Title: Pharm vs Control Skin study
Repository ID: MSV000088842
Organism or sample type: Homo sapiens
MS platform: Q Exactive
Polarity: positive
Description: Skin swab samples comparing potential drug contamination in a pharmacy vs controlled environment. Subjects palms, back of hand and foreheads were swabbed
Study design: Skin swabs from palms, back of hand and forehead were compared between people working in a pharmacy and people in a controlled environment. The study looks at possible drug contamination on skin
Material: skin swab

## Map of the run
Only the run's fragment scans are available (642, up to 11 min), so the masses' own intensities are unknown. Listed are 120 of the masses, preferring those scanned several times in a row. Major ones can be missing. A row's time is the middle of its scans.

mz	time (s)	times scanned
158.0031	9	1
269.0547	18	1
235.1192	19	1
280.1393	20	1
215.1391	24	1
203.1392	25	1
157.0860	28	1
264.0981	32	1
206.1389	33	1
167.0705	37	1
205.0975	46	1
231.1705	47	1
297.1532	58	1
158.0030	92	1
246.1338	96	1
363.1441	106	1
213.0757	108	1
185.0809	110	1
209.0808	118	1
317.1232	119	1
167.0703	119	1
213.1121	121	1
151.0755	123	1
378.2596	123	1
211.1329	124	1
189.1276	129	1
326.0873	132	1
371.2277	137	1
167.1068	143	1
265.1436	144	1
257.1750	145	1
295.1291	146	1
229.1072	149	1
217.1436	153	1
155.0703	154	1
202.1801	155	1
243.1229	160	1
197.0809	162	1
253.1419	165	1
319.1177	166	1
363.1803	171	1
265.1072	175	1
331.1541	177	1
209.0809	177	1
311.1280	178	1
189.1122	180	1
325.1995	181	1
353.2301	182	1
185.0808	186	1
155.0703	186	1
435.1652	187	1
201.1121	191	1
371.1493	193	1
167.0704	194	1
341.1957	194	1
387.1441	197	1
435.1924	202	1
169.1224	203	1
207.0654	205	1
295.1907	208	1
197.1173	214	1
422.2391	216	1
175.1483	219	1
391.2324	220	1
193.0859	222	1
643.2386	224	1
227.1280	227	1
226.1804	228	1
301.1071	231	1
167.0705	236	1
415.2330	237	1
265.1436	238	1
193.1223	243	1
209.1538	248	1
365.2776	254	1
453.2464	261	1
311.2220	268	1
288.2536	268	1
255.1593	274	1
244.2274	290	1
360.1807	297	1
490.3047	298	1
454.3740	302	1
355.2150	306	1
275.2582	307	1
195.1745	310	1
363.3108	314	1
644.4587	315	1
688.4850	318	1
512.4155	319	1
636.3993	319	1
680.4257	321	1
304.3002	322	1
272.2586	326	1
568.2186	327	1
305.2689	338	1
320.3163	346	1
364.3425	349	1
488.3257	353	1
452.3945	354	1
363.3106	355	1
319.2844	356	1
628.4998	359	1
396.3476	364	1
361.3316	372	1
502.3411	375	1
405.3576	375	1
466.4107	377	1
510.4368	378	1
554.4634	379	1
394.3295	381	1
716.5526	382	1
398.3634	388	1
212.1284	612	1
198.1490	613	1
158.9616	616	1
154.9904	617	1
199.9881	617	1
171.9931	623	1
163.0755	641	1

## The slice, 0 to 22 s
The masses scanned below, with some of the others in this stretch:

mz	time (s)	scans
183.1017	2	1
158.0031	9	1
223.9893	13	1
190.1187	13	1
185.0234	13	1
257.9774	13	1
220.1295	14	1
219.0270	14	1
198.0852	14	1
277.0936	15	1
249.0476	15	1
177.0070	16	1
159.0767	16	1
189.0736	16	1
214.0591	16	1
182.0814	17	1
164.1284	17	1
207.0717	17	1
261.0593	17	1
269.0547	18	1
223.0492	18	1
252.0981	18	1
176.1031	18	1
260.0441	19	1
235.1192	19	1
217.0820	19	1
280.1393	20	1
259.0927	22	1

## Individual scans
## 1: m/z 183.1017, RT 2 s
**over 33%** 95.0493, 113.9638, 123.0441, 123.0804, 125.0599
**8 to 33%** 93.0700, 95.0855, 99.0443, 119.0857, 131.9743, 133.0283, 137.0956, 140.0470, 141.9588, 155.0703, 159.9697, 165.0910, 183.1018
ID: Likely formula C10H14O3 ([M+H]+, ion C10H15O3+). Estimated probability 0.81.
Peak assignments: 93.0700: C7H9+; 95.0493: C6H7O+; 95.0855: C7H11+; 99.0443: C5H7O2+; 119.0857: C9H11+; 123.0441: C7H7O2+; 123.0804: C8H11O+; 125.0599: C7H9O2+; 137.0956: C9H13O+; 140.0470: C7H8O3+•; 155.0703: C8H11O3+; 165.0910: C10H13O2+; 183.1018: precursor

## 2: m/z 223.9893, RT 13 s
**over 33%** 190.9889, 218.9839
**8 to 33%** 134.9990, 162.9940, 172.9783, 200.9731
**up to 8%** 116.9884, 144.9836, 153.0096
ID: Reads as metal adduct ion. Estimated probability 0.58.

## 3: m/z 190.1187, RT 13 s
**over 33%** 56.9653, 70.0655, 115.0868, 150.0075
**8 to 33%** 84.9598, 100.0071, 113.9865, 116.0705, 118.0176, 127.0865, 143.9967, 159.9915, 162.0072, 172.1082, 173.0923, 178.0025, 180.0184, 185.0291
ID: Likely formula C7H15N3O3 ([M+H]+, ion C7H16N3O3+). Estimated probability 0.99. Class: Carboxylic acids and derivatives.
Peak assignments: 70.0655: C4H8N+; 115.0868: C5H11N2O+; 116.0705: C5H10NO2+; 127.0865: C6H11N2O+; 172.1082: C7H14N3O2+; 173.0923: C7H13N2O3+
Candidates for C7H15N3O3 [M+H]+, with the chance of each: 2-amino-5-[(2-aminoacetyl)amino]pentanoic acid, NCC(=O)NCCCC(N)C(=O)O: 0.20; 5-amino-2-[(2-aminoacetyl)amino]pentanoic acid, NCCCC(NC(=O)CN)C(=O)O (in silico): 0.07; none of these: 0.73

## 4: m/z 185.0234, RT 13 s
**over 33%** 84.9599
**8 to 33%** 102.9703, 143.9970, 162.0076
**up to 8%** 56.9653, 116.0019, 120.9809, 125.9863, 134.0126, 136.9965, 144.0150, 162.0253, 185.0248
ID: Reads as calcium adduct ion (CaC5H9N2O3+). Estimated probability 0.93.

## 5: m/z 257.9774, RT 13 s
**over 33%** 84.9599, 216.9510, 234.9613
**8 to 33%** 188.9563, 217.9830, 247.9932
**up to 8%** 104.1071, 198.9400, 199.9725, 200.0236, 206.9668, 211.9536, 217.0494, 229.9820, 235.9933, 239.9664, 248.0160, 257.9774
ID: Reads as inorganic or metal-containing ion. Estimated probability 0.80.

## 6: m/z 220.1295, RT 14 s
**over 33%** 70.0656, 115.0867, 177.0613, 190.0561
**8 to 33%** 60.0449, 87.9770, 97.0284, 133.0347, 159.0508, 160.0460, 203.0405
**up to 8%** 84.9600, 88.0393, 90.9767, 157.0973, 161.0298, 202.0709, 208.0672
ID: Composition C8H18N3O4+; not identified further. This scan alone may not settle the call. Some main peaks are unassigned, so the spectrum may be mixed.

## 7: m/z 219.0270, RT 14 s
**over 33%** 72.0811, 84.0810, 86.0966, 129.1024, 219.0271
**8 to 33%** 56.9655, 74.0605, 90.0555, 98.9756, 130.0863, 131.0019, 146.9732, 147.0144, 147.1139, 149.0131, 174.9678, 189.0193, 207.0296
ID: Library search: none. No formula scored well. Small ions: 90.0555 C3H8NO2+, 74.0605 C3H8NO+.

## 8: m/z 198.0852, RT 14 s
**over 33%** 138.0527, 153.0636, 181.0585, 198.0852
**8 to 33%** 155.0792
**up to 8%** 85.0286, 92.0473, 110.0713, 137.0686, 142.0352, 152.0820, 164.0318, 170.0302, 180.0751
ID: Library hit: Citrulline; C6H13N3O3; [M+Na]+; NC(=O)NCCCC(N)C(=O)O. Class: Organic acids and derivatives > Carboxylic acids and derivatives.
Peak assignments: 92.0473: C4H7NNa+; 137.0686: C5H10N2NaO+; 138.0527: C5H9NNaO2+; 153.0636: C5H10N2NaO2+; 155.0792: C5H12N2NaO2+; 180.0751: C6H11N3NaO2+; 181.0585: C6H10N2NaO3+; 198.0852: precursor

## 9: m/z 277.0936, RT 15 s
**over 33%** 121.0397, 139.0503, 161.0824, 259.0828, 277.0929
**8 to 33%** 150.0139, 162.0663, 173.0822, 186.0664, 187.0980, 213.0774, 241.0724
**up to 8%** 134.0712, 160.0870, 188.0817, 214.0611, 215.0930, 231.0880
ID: Ion formula probably C12H13N4O4+. This scan alone may not settle the call. Estimated probability 0.90.
Peak assignments: 121.0397: C6H5N2O+; 134.0712: C7H8N3+; 139.0503: C6H7N2O2+; 160.0870: C9H10N3+; 161.0824: C8H9N4+; 162.0663: C8H8N3O+; 173.0822: C9H9N4+; 186.0664: C10H8N3O+; 187.0980: C10H11N4+; 188.0817: C10H10N3O+; 213.0774: C11H9N4O+; 214.0611: C11H8N3O2+; 215.0930: C11H11N4O+; 231.0880: C11H11N4O2+; 241.0724: C12H9N4O2+; 259.0828: C12H11N4O3+; 277.0929: precursor

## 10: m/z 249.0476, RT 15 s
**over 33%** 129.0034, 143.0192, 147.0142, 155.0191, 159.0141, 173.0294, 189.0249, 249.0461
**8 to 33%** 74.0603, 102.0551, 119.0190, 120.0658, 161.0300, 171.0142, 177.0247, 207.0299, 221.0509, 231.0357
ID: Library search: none. No formula scored well. Small ions: 102.0551 C4H8NO2+, 74.0603 C3H8NO+.

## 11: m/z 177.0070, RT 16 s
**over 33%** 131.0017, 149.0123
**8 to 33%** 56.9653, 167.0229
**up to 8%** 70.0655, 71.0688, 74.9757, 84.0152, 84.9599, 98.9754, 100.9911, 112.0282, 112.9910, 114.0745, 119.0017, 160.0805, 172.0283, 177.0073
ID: Reads as calcium adduct ion (CaC4H9O5+). Estimated probability 0.97.

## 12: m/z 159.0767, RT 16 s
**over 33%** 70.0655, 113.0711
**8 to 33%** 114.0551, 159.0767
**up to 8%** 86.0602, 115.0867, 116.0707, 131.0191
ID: Composition C6H11N2O3+; not identified further. Estimated probability 1.00. Class: Carboxylic acids and derivatives.
Peak assignments: 70.0655: C4H8N+; 86.0602: C4H8NO+; 113.0711: C5H9N2O+; 114.0551: C5H8NO2+; 115.0867: C5H11N2O+; 159.0767: precursor

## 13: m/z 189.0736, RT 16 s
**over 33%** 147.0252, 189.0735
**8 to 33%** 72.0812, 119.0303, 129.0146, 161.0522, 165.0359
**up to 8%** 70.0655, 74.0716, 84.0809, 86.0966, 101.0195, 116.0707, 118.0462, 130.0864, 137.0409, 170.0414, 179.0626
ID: Composition C6H14NaO5+; not identified further. This ion alone may not settle the call.

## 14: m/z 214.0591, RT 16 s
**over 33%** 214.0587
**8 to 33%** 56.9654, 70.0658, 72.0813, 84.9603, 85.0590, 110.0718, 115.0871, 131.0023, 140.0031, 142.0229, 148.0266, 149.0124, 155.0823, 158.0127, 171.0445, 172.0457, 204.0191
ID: Appears at about the same time as scan 8, and the two masses fit one molecule, C6H13N3O3, as [M+Na]+ there and [M+K]+ here. The ion is then C6H13KN3O3+.

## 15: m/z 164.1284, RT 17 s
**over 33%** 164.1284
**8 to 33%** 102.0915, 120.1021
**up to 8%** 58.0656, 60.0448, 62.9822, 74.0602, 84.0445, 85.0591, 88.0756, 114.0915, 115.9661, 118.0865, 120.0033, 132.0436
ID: [M]+ of C7H18NO3, probably tris(2-hydroxyethyl)-methylazanium, C[N+](CCO)(CCO)CCO. Estimated probability 0.73. Class: Organonitrogen compounds.
Peak assignments: 58.0656: C3H8N+; 84.0445: C4H6NO+; 88.0756: C4H10NO+; 102.0915: C5H12NO+; 118.0865: C5H12NO2+; 120.1021: C5H14NO2+; 164.1284: precursor
Candidates for C7H18NO3 [M]+, with the chance of each: tris(2-hydroxyethyl)-methylazanium, C[N+](CCO)(CCO)CCO: 0.73; none of these: 0.27

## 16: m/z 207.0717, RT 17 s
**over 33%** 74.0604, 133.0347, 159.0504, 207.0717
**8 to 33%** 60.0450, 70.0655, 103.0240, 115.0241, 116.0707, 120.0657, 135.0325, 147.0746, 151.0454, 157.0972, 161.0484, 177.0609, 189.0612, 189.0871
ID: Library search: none. No formula scored well. Precursor loses H2O to 189.0612, CH2O to 177.0609.

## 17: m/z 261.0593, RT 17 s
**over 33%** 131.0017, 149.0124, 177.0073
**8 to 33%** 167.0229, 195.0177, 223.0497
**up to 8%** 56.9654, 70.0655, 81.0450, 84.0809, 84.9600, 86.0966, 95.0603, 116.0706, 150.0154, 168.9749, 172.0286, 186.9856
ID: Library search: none. No formula scored well. Small ions: 70.0655 C4H8N+.

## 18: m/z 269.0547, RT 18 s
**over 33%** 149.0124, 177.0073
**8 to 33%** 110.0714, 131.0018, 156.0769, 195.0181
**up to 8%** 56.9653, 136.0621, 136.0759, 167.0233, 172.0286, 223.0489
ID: Reads as metal adduct ion. Estimated probability 0.77.

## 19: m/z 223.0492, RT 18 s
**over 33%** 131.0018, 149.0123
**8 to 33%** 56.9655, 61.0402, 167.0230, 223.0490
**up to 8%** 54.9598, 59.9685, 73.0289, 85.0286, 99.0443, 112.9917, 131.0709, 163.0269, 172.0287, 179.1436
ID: Reads as calcium adduct ion (CaC6H15O6+). Estimated probability 0.86.

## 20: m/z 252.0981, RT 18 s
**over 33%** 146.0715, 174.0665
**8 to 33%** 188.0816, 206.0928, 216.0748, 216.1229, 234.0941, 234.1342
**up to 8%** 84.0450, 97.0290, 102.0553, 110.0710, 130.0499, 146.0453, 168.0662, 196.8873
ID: Likely formula C11H13N3O4 ([M+H]+, ion C11H14N3O4+). Estimated probability 0.80.
Peak assignments: 97.0290: C5H5O2+; 110.0710: C5H8N3+; 130.0499: C5H8NO3+; 146.0453: C5H8NO4+; 146.0715: C8H8N3+; 168.0662: C8H10NO3+; 174.0665: C9H8N3O+; 188.0816: C10H10N3O+; 206.0928: C10H12N3O2+

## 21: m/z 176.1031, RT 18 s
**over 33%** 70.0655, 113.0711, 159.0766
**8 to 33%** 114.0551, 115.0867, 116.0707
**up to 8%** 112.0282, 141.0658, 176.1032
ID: Appears at about the same time as scan 8, and the two masses fit one molecule, C6H13N3O3, as [M+Na]+ there and [M+H]+ here. Level 2: Citrulline | C6H13N3O3 | [M+H]+ | NC(=O)NCCCC(N)C(=O)O. Compound class: Organic acids and derivatives / Carboxylic acids and derivatives.
Peak assignments: 70.0655: C4H8N+; 113.0711: C5H9N2O+; 114.0551: C5H8NO2+; 115.0867: C5H11N2O+; 116.0707: C5H10NO2+; 141.0658: C6H9N2O2+; 159.0766: C6H11N2O3+; 176.1032: precursor

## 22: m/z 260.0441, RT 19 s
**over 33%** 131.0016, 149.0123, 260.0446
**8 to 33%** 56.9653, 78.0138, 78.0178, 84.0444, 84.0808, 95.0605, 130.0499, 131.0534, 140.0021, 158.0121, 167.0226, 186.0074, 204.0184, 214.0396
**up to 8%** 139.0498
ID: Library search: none. No formula scored well. Precursor loses CH2O2 to 214.0396, C5H7NO3 to 131.0016, C8H13NO5 to 56.9653. Small ions: 130.0499 C5H8NO3+, 95.0605 C5H7N2+, 84.0808 C5H10N+, 84.0444 C4H6NO+.

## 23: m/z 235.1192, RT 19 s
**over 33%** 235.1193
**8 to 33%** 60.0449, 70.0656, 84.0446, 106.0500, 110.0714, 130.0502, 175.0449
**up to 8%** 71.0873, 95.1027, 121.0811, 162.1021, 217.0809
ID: Composition C11H15N4O2+; not identified further.

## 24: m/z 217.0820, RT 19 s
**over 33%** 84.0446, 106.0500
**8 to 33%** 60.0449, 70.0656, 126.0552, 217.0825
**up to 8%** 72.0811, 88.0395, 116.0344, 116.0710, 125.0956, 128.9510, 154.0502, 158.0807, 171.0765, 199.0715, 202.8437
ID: Composition C8H13N2O5+; not identified further. Estimated probability 1.00. Class: Carboxylic acids and derivatives.
Peak assignments: 60.0449: C2H6NO+; 70.0656: C4H8N+; 84.0446: C4H6NO+; 88.0395: C3H6NO2+; 106.0500: C3H8NO3+; 116.0344: C4H6NO3+; 126.0552: C6H8NO2+; 171.0765: C7H11N2O3+; 199.0715: C8H11N2O4+; 217.0825: precursor

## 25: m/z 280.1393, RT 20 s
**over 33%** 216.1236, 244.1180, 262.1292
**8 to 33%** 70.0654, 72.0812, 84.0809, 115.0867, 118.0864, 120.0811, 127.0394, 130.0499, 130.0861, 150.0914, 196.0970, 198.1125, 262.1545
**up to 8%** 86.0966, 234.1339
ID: Likely formula C11H21NO7 ([M+H]+, ion C11H22NO7+). Estimated probability 0.97. Class: Carboxylic acids and derivatives.
Peak assignments: 70.0654: C4H8N+; 72.0812: C4H10N+; 84.0809: C5H10N+; 86.0966: C5H12N+; 118.0864: C5H12NO2+; 120.0811: C8H10N+; 127.0394: C6H7O3+; 130.0499: C5H8NO3+; 130.0861: C6H12NO2+; 150.0914: C9H12NO+; 196.0970: C10H14NO3+; 198.1125: C10H16NO3+; 216.1236: C10H18NO4+; 234.1339: C10H20NO5+; 244.1180: C11H18NO5+; 262.1292: C11H20NO6+
Candidates for C11H21NO7 [M+H]+, with the chance of each: CC(C)C(NCC(=O)C(O)C(O)C(O)CO)C(=O)O: 0.12; N-(1-Deoxy-1-fructosyl)valine, CC(C)C(NCC1(O)OC(CO)C(O)C1O)C(=O)O: 0.08; N-(1-deoxy-fructopyranos-1-yl)-valine betaine, CC(C)C(NCC1(O)OCC(O)C(O)C1O)C(=O)O: 0.06; CC(C)C(NC(C=O)C(O)C(O)C(O)CO)C(=O)O: 0.05; none of these: 0.69

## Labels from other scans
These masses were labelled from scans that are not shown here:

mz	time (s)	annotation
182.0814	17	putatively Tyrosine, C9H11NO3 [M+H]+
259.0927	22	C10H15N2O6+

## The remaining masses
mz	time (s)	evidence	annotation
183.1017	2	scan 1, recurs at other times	probably C10H14O3 [M+H]+ (perhaps background, or a peak's tail)
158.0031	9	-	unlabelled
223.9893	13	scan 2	probably a metal adduct ion
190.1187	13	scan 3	probably C7H15N3O3 [M+H]+
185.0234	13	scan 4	probably a calcium adduct ion
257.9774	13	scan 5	probably an inorganic or metal-containing ion
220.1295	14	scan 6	probably C8H18N3O4+ (the spectrum may be mixed)
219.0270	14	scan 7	unlabelled
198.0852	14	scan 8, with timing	probably [M+Na]+ of the molecule that gives 176.1031 (putatively Citrulline)
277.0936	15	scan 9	tentatively C12H13N4O4+
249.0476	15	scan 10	unlabelled
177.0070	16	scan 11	probably a calcium adduct ion
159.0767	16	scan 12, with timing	probably [M+H-NH3]+ of the molecule that gives 176.1031 (putatively Citrulline)
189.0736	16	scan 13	probably C6H14NaO5+
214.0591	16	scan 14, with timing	probably [M+K]+ of the molecule that gives 176.1031 (putatively Citrulline)
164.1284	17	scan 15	likely tris(2-hydroxyethyl)-methylazanium, C7H18NO3 [M]+, usually a lab contaminant
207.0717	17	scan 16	unlabelled
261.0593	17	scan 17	unlabelled
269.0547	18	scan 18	probably a metal adduct ion
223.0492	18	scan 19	probably a calcium adduct ion
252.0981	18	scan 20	probably C11H13N3O4 [M+H]+
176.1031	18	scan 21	putatively Citrulline, C6H13N3O3 [M+H]+
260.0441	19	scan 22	unlabelled
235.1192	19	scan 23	probably C11H15N4O2+
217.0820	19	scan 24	C8H13N2O5+
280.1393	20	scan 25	probably C11H21NO7 [M+H]+

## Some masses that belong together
- At 18 s, 4 masses probably come from one molecule, putatively Citrulline (C6H13N3O3): 176.1031 [M+H]+, 198.0852 [M+Na]+, 214.0591 [M+K]+ and 159.0767 [M+H-NH3]+.